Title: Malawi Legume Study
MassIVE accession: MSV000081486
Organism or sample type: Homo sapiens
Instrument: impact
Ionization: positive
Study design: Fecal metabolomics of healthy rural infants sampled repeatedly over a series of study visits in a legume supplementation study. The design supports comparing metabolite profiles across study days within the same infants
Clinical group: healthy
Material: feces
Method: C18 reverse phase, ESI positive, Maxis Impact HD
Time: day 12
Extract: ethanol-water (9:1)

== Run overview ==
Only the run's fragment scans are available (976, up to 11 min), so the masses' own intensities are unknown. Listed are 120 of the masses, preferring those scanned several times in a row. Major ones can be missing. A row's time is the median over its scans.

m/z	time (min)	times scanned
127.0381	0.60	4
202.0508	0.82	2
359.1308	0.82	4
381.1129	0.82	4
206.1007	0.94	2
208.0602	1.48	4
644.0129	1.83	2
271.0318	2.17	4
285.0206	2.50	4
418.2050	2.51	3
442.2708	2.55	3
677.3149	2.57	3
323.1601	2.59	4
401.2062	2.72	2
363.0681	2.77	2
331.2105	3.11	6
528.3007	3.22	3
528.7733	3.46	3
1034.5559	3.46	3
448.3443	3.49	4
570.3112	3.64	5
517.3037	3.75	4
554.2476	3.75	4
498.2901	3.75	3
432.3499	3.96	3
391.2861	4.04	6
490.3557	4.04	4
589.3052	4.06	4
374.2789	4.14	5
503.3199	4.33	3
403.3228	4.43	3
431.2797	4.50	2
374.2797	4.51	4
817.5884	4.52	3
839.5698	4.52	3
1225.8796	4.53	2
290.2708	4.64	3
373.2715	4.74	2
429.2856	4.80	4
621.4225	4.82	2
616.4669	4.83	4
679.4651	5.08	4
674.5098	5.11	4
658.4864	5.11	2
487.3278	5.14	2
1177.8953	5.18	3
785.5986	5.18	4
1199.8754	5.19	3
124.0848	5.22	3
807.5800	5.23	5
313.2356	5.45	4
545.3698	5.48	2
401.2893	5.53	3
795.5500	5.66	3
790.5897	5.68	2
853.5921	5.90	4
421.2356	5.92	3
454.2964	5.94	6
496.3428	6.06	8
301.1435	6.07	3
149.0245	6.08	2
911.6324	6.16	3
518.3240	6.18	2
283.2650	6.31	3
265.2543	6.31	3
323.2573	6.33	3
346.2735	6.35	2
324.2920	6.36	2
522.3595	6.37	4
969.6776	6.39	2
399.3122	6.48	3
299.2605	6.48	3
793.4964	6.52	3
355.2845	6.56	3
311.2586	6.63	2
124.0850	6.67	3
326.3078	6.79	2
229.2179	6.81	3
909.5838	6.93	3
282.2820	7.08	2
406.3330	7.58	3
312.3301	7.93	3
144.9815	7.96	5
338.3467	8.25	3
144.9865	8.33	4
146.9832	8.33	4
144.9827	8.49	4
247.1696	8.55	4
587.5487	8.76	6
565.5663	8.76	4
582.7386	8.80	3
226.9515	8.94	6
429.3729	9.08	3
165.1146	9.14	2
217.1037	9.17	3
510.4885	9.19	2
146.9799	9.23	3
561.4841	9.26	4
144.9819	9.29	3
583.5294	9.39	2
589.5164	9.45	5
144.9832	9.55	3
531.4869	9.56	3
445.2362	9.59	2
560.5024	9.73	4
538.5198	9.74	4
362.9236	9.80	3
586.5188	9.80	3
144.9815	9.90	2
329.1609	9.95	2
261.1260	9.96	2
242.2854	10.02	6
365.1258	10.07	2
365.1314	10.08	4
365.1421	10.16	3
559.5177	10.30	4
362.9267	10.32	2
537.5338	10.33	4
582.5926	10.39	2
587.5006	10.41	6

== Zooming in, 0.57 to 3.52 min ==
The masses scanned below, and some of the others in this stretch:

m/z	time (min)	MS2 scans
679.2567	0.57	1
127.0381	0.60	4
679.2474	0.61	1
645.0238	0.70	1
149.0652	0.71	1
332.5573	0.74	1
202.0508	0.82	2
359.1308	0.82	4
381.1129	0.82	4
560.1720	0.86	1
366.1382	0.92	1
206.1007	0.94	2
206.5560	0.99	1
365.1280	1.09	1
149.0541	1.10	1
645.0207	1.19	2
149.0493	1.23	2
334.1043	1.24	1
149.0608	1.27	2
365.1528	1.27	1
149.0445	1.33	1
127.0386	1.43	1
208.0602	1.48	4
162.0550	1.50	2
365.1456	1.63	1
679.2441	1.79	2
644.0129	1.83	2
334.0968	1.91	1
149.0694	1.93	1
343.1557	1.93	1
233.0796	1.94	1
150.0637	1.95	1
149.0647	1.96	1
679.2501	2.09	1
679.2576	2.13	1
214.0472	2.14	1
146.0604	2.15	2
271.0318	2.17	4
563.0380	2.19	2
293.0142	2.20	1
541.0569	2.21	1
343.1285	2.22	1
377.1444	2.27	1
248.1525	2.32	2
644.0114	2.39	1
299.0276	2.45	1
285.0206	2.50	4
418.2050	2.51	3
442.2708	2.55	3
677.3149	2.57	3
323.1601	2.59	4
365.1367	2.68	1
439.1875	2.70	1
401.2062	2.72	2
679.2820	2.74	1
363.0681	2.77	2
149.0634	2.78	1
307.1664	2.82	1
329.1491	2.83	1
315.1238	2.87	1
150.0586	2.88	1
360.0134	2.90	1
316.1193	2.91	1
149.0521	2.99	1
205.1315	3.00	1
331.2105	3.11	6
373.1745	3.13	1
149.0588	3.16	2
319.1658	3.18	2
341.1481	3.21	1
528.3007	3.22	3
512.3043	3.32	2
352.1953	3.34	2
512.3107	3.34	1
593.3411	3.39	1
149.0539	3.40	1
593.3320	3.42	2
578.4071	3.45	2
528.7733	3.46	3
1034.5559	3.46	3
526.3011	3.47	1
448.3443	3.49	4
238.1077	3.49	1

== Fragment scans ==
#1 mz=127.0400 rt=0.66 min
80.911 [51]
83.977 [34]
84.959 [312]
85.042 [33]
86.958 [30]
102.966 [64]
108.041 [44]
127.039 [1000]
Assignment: Ion formula probably C6H7O3+. This scan alone may not settle the call.

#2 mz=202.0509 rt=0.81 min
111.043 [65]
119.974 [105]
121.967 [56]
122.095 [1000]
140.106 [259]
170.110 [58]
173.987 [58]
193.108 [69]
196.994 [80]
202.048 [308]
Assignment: Tentatively Cyclamate, O=S(=O)(O)NC1CCCCC1 (C6H13NO3S, [M+Na]+). This scan alone may not settle the call. Confidence 0.69.
Fragment ions:
111.043 C6H7O2+
122.095 C6H13NNa+ loss of SO3
Possible structures for C6H13NO3S [M+Na]+ (probability):
Cyclamate, O=S(=O)(O)NC1CCCCC1 0.69
other 0.31

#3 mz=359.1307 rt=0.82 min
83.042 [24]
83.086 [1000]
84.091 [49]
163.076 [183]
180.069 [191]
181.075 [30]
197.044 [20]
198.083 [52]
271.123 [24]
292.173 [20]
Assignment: Ion formula probably C12H27N2O6S2+. This ion alone may not settle the call. Confidence 0.60.
Fragment ions:
83.086 C6H11+
163.076 C10H11O2+
180.069 C6H14NO3S+

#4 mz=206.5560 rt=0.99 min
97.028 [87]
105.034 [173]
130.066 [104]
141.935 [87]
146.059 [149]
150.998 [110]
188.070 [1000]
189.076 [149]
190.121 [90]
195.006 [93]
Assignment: Formula: undetermined. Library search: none.

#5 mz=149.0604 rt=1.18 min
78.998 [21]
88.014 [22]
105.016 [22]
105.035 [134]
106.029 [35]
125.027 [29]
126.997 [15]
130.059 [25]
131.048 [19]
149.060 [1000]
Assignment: Ion C9H9O2+, likely [M+H]+ of C9H8O2; structure open.

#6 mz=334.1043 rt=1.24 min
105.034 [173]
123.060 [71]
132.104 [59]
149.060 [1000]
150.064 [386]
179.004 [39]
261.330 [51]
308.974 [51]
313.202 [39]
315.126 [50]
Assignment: Tentative formulas, best first: C15H16N3O6+, score 0.17. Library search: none.

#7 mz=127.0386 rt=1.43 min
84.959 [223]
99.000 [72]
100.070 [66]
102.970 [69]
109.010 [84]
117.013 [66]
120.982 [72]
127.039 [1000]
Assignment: Reads as inorganic or metal-containing ion. Confidence 0.80.

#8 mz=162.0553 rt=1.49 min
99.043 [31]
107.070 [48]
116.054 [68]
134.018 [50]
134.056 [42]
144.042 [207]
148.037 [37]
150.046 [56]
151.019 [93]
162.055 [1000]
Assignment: Ion formula probably C9H8NO2+. May be an in-source fragment.

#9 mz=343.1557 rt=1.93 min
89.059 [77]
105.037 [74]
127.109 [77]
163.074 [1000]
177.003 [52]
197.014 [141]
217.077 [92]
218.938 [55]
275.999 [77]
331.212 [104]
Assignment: The ion is C20H23O5+. This scan alone may not settle the call. Some main peaks are unassigned, so the spectrum may be mixed.

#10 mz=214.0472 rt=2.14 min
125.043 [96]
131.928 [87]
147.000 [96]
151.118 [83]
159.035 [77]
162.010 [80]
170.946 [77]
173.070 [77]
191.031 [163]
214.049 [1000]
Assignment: The ion is C10H9NNaO3+. This ion alone may not settle the call.

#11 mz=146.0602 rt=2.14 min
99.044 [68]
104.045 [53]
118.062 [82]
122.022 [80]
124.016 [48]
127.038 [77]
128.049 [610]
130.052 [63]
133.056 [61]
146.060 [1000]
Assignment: Ion formula probably C9H8NO+. This scan alone may not settle the call. Confidence 0.79.
Fragment ions:
128.049 C9H6N+ loss of H2O
146.060 precursor

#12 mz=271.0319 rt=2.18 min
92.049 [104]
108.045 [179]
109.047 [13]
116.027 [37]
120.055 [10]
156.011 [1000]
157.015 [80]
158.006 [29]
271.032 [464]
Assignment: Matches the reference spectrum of sulfamethizole. Formula C9H10N4O2S2, ion [M+H]+, structure c1cc(S(=O)(=O)Nc2nnc(C)s2)ccc1N.
Fragment ions:
92.049 C6H6N+
108.045 C6H6NO+
116.027 C3H6N3S+
156.011 C6H6NO2S+
271.032 precursor

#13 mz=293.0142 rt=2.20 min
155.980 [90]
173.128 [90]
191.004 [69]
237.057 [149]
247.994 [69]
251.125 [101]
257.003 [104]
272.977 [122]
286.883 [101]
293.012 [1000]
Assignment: Appears at about the same time as scan 12, and together they fit one molecule, C9H10N4O2S2, as [M+H]+ there and [M+Na]+ here. The ion is then C9H10N4NaO2S2+.

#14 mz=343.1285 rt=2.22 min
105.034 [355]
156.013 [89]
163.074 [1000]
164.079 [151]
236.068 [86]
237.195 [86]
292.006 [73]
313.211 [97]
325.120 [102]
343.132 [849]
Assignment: Ion formula probably C18H19N2O5+.

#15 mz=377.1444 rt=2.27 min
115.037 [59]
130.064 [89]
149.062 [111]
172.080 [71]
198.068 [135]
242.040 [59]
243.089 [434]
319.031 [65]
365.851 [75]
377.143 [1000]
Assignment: Tentatively Riboflavin, Cc1cc2nc3c(=O)[nH]c(=O)nc-3n(CC(O)C(O)C(O)CO)c2cc1C (C17H20N4O6, [M+H]+). Confidence 0.56.
Fragment ions:
242.040 C8H8N3O6+
377.143 precursor
Possible structures for C17H20N4O6 [M+H]+ (probability):
Riboflavin, Cc1cc2nc3c(=O)[nH]c(=O)nc-3n(CC(O)C(O)C(O)CO)c2cc1C 0.56
Cc1ccc2c(nc3c(=O)[nH]c(=O)nc-3n2CC(O)C(O)C(O)CO)c1C 0.06
other 0.38

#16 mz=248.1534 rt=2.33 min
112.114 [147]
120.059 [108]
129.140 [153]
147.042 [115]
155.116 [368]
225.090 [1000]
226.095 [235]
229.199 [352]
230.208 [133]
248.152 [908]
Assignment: By mass alone: 129.140 C7H17N2+. Formula: undetermined. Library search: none.

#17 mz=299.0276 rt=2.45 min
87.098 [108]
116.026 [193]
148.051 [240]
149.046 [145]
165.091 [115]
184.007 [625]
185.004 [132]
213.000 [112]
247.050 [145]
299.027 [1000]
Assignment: Ion C10H11N4O3S2+, likely [M+H]+ of C10H10N4O3S2; structure open. This scan alone may not settle the call. Confidence 0.72.
Fragment ions:
148.051 C7H6N3O+
149.046 C6H5N4O+
184.007 C7H6NO3S+
299.027 precursor

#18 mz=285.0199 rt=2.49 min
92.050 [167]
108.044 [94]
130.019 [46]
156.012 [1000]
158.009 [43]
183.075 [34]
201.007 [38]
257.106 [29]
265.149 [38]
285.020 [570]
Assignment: [M+H]+ of C10H9ClN4O2S, probably Sulfachloropyridazine, Nc1ccc(S(=O)(=O)Nc2ccc(Cl)nn2)cc1. Confidence 0.85. Likely class: Benzene and substituted derivatives.
Fragment ions:
92.050 C6H6N+
108.044 C6H6NO+
156.012 C6H6NO2S+
285.020 precursor
Possible structures for C10H9ClN4O2S [M+H]+ (probability):
Sulfachloropyridazine, Nc1ccc(S(=O)(=O)Nc2ccc(Cl)nn2)cc1 0.85
Sulfaclozine, Nc1ccc(S(=O)(=O)Nc2cncc(Cl)n2)cc1 0.04
other 0.11

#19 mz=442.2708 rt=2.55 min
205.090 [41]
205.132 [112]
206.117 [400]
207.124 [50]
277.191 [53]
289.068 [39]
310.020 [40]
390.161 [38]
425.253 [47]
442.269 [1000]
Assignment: Ion formula probably C25H36N3O4+. This scan alone may not settle the call. Confidence 0.74.
Fragment ions:
205.132 C12H17N2O+
206.117 C12H16NO2+
277.191 C16H25N2O2+
442.269 precursor

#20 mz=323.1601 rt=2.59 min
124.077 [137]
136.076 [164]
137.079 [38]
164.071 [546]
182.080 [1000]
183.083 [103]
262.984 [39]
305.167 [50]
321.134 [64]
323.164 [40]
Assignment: Ion formula probably C16H23N2O5+. Confidence 0.51.
Fragment ions:
124.077 C7H10NO+
136.076 C8H10NO+
164.071 C9H10NO2+
182.080 C9H12NO3+
323.164 precursor

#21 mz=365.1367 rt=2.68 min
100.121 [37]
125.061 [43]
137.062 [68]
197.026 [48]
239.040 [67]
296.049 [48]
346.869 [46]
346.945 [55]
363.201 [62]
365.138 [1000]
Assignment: Ion formula probably C20H22NaO5+. This ion alone may not settle the call.

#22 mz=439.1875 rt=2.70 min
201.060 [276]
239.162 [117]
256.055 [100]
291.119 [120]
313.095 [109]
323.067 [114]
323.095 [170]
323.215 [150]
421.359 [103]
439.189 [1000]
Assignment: Ion formula probably C24H27N2O6+. This scan alone may not settle the call.

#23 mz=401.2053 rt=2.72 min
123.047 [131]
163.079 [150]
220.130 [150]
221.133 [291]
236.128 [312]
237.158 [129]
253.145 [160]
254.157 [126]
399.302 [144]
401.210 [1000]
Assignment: Ion formula probably C22H29N2O5+. This scan alone may not settle the call.

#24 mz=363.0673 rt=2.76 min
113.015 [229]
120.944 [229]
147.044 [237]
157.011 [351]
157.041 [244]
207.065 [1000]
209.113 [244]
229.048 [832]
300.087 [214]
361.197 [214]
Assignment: [M+Na]+ of C15H16O9; a weak lead is Sinapoyl malate, COc1cc(C=CC(=O)OC(CC(=O)O)C(=O)O)cc(OC)c1O or something close to it. Some main peaks are unassigned, so the spectrum may be mixed.

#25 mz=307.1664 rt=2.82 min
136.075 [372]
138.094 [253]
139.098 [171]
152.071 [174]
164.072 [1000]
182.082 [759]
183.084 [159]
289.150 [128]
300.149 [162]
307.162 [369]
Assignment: Ion formula probably C16H23N2O4+. This scan alone may not settle the call. Confidence 0.90.
Fragment ions:
136.075 C8H10NO+
152.071 C8H10NO2+
164.072 C9H10NO2+
182.082 C9H12NO3+
307.162 precursor

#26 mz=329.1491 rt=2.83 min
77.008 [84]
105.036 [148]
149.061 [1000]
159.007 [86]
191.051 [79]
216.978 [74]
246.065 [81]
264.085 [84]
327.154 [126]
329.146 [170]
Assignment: Ion formula probably C18H21N2O4+. Confidence 0.55.
Fragment ions:
149.061 C9H9O2+
329.146 precursor

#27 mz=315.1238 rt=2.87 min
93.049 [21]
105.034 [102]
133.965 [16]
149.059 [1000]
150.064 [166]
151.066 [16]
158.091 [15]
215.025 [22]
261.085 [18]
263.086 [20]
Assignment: [M+H]+ of C18H18O5, probably Diethylene glycol dibenzoate, O=C(OCCOCCOC(=O)c1ccccc1)c1ccccc1. This scan alone may not settle the call. Confidence 0.85.
Fragment ions:
105.034 C7H5O+ benzoyl
149.059 C9H9O2+
Possible structures for C18H18O5 [M+H]+ (probability):
Diethylene glycol dibenzoate, O=C(OCCOCCOC(=O)c1ccccc1)c1ccccc1 0.85
other 0.15

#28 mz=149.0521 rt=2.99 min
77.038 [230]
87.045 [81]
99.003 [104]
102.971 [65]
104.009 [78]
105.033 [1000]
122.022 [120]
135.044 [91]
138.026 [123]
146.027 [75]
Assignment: By mass alone: 87.045 C4H7O2+. Formula: undetermined. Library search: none.

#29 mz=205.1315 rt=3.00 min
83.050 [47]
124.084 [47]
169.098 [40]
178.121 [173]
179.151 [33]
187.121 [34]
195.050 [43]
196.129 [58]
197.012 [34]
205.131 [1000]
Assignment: The ion is C10H18N2NaO+. This scan alone may not settle the call. Confidence 0.92.
Fragment ions:
83.050 C5H7O+
178.121 C9H17NNaO+ loss of HCN
187.121 C10H16N2Na+ loss of H2O
205.131 precursor

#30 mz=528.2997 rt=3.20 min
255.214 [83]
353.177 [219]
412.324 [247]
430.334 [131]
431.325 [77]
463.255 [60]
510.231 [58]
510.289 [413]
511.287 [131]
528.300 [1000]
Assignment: Ion formula probably C27H46NO7S+. Confidence 0.80.
Fragment ions:
255.214 C16H31S+
353.177 C19H29O4S+
412.324 C24H46NO2S+
430.334 C27H44NO3+ loss of H2O4S
463.255 C26H39O5S+
510.289 C27H44NO6S+ loss of H2O
528.300 precursor

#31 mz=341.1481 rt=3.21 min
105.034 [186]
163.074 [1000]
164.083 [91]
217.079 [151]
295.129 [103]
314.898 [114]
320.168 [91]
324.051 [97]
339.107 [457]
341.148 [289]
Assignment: Ion formula probably C17H22N2NaO4+. This scan alone may not settle the call. Confidence 0.82.
Fragment ions:
105.034 C7H5O+
341.148 precursor

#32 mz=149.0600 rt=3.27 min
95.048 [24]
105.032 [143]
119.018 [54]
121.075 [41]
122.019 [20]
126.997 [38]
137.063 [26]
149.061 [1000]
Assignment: Ion C9H9O2+, likely [M+H]+ of C9H8O2; structure open.

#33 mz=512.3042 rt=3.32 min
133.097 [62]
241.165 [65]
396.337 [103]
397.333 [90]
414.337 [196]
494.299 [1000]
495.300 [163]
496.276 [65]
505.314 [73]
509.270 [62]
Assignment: Ion formula probably C27H46NO6S+. This scan alone may not settle the call.

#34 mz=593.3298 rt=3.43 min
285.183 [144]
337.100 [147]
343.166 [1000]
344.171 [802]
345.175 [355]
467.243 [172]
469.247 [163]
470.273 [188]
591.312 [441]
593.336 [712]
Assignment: Ion C33H45N4O6+, likely [M+H]+ of C33H44N4O6; structure open. This scan alone may not settle the call. Confidence 0.71.
Fragment ions:
343.166 C19H23N2O4+
467.243 C28H35O6+
470.273 C31H36NO3+
593.336 precursor
Possible structures for C33H44N4O6 [M+H]+ (probability):
Urobilinogen, CCC1=C(C)C(Cc2[nH]c(Cc3[nH]c(CC4NC(=O)C(C)=C4CC)c(C)c3CCC(=O)O)c(CCC(=O)O)c2C)NC1=O 0.35
CCC=C(C)C(Cc1[nH]c(C=C2N=C(CC3NC(=O)C(C)=C3CC)C(C)=C2CCC(=O)O)c(CCC(=O)O)c1C)NC=O 0.05
CCC1=C(C)C(Cc2[nH]c(Cc3[nH]c(CC4NC(=O)C(CC)=C4C)c(C)c3CCC(=O)O)c(CCC(=O)O)c2C)NC1=O 0.04
other 0.56

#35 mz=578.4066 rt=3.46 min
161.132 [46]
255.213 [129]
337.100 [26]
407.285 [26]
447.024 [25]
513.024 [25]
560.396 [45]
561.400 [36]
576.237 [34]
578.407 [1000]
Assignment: Ion formula probably C33H56NO7+.

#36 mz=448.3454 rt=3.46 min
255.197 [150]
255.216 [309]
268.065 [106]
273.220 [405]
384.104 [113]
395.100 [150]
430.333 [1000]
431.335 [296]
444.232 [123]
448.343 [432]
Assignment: The ion is C27H46NO4+. This scan alone may not settle the call. Confidence 0.93.
Fragment ions:
255.197 C15H27O3+
273.220 C19H29O+
430.333 C27H44NO3+ loss of H2O
448.343 precursor

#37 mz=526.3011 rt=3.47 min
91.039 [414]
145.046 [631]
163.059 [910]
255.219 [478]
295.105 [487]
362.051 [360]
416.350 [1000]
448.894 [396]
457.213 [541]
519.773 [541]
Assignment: By mass alone: 91.039 C3H7O3+. Formula: undetermined. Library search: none.

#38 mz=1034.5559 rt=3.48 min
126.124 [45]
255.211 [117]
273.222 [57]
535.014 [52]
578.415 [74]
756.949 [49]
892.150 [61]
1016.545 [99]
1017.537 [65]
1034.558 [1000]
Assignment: Likely Tomatine, CC1CCC2(NC1)OC1CC3C4CCC5CC(OC6OC(CO)C(OC7OC(CO)C(O)C(OC8OCC(O)C(O)C8O)C7OC7OC(CO)C(O)C(O)C7O)C(O)C6O)CCC5(C)C4CCC3(C)C1C2C or a close isomer (C50H83NO21, [M+H]+).

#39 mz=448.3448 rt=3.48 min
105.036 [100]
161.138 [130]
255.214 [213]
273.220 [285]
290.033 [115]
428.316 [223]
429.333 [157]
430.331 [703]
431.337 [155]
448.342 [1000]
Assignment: Ion formula probably C27H46NO4+.

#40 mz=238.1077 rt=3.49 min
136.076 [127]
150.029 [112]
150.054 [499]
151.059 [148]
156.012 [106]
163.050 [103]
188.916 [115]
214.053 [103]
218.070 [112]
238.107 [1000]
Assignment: Ion C12H16NO4+, likely [M+H]+ of C12H15NO4; structure open.

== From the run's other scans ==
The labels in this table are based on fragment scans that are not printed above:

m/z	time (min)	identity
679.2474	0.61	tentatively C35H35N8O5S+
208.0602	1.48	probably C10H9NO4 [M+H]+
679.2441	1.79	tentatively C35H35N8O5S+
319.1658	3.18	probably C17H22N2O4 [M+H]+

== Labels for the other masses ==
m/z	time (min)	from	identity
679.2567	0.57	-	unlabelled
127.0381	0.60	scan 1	tentatively C6H7O3+
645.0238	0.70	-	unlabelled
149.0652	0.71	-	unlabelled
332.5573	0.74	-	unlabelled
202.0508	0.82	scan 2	tentatively Cyclamate, C6H13NO3S [M+Na]+
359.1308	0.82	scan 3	tentatively C12H27N2O6S2+
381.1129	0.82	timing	probably [2M+Na]+ of the molecule that gives 202.0508 (tentatively Cyclamate)
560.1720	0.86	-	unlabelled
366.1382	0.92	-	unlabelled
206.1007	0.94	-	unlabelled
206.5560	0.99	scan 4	unlabelled
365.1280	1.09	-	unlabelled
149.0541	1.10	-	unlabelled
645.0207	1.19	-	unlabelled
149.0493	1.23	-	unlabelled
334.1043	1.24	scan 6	unlabelled
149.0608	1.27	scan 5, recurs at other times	probably C9H8O2 [M+H]+ (perhaps background, or a peak's tail)
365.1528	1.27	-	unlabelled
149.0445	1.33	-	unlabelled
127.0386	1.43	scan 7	probably an inorganic or metal-containing ion
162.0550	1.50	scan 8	tentatively C9H8NO2+
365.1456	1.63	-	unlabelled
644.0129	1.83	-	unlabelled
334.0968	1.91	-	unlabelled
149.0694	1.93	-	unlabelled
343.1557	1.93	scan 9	probably C20H23O5+ (the spectrum may be mixed)
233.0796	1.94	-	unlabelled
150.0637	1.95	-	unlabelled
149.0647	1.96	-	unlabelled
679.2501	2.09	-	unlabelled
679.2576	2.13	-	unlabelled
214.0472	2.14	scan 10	probably C10H9NNaO3+
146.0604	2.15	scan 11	tentatively C9H8NO+
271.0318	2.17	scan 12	putatively sulfamethizole, C9H10N4O2S2 [M+H]+, often an added standard
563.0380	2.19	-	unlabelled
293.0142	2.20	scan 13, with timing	probably [M+Na]+ of the molecule that gives 271.0318 (putatively sulfamethizole), often an added standard
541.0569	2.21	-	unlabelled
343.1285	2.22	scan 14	tentatively C18H19N2O5+
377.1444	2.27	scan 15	tentatively Riboflavin, C17H20N4O6 [M+H]+
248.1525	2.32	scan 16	unlabelled
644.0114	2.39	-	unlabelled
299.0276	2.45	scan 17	probably C10H10N4O3S2 [M+H]+
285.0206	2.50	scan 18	likely Sulfachloropyridazine, C10H9ClN4O2S [M+H]+, often an added standard
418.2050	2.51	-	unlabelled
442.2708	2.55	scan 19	tentatively C25H36N3O4+
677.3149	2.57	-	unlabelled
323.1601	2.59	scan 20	tentatively C16H23N2O5+
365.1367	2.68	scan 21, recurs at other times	tentatively C20H22NaO5+ (perhaps background, or a peak's tail)
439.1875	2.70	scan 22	tentatively C24H27N2O6+
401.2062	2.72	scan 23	tentatively C22H29N2O5+
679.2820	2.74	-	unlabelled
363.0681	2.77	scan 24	tentatively Sinapoyl malate or an isomer, C15H16O9 [M+Na]+ (the spectrum may be mixed)
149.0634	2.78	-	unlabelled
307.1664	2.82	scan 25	tentatively C16H23N2O4+
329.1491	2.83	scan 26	tentatively C18H21N2O4+
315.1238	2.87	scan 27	likely Diethylene glycol dibenzoate, C18H18O5 [M+H]+, usually a lab contaminant
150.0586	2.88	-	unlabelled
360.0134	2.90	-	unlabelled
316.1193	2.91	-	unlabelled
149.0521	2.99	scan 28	unlabelled
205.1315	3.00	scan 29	probably C10H18N2NaO+
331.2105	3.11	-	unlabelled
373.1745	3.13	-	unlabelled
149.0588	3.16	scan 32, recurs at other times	probably C9H8O2 [M+H]+ (perhaps background, or a peak's tail)
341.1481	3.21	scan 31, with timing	probably [M+Na]+ of the molecule that gives 319.1658 (C17H22N2O4)
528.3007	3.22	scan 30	tentatively C27H46NO7S+
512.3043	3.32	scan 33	tentatively C27H46NO6S+
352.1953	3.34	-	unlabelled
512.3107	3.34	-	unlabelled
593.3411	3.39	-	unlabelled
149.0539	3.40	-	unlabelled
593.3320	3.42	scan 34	probably C33H44N4O6 [M+H]+
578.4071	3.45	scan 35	tentatively C33H56NO7+
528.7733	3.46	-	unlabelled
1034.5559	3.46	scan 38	likely Tomatine or an isomer, C50H83NO21 [M+H]+
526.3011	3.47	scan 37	unlabelled
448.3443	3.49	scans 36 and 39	probably C27H46NO4+
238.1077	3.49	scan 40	probably C12H15NO4 [M+H]+

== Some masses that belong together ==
- At 0.82 min, 2 masses probably come from one molecule, tentatively Cyclamate (C6H13NO3S): 202.0508 [M+Na]+ and 381.1129 [2M+Na]+.
- At 2.17 min, 2 masses probably come from one molecule, putatively sulfamethizole (C9H10N4O2S2), often an added standard: 271.0318 [M+H]+ and 293.0142 [M+Na]+.
- At 3.18 min, 2 masses probably come from one molecule, C17H22N2O4: 319.1658 [M+H]+ and 341.1481 [M+Na]+.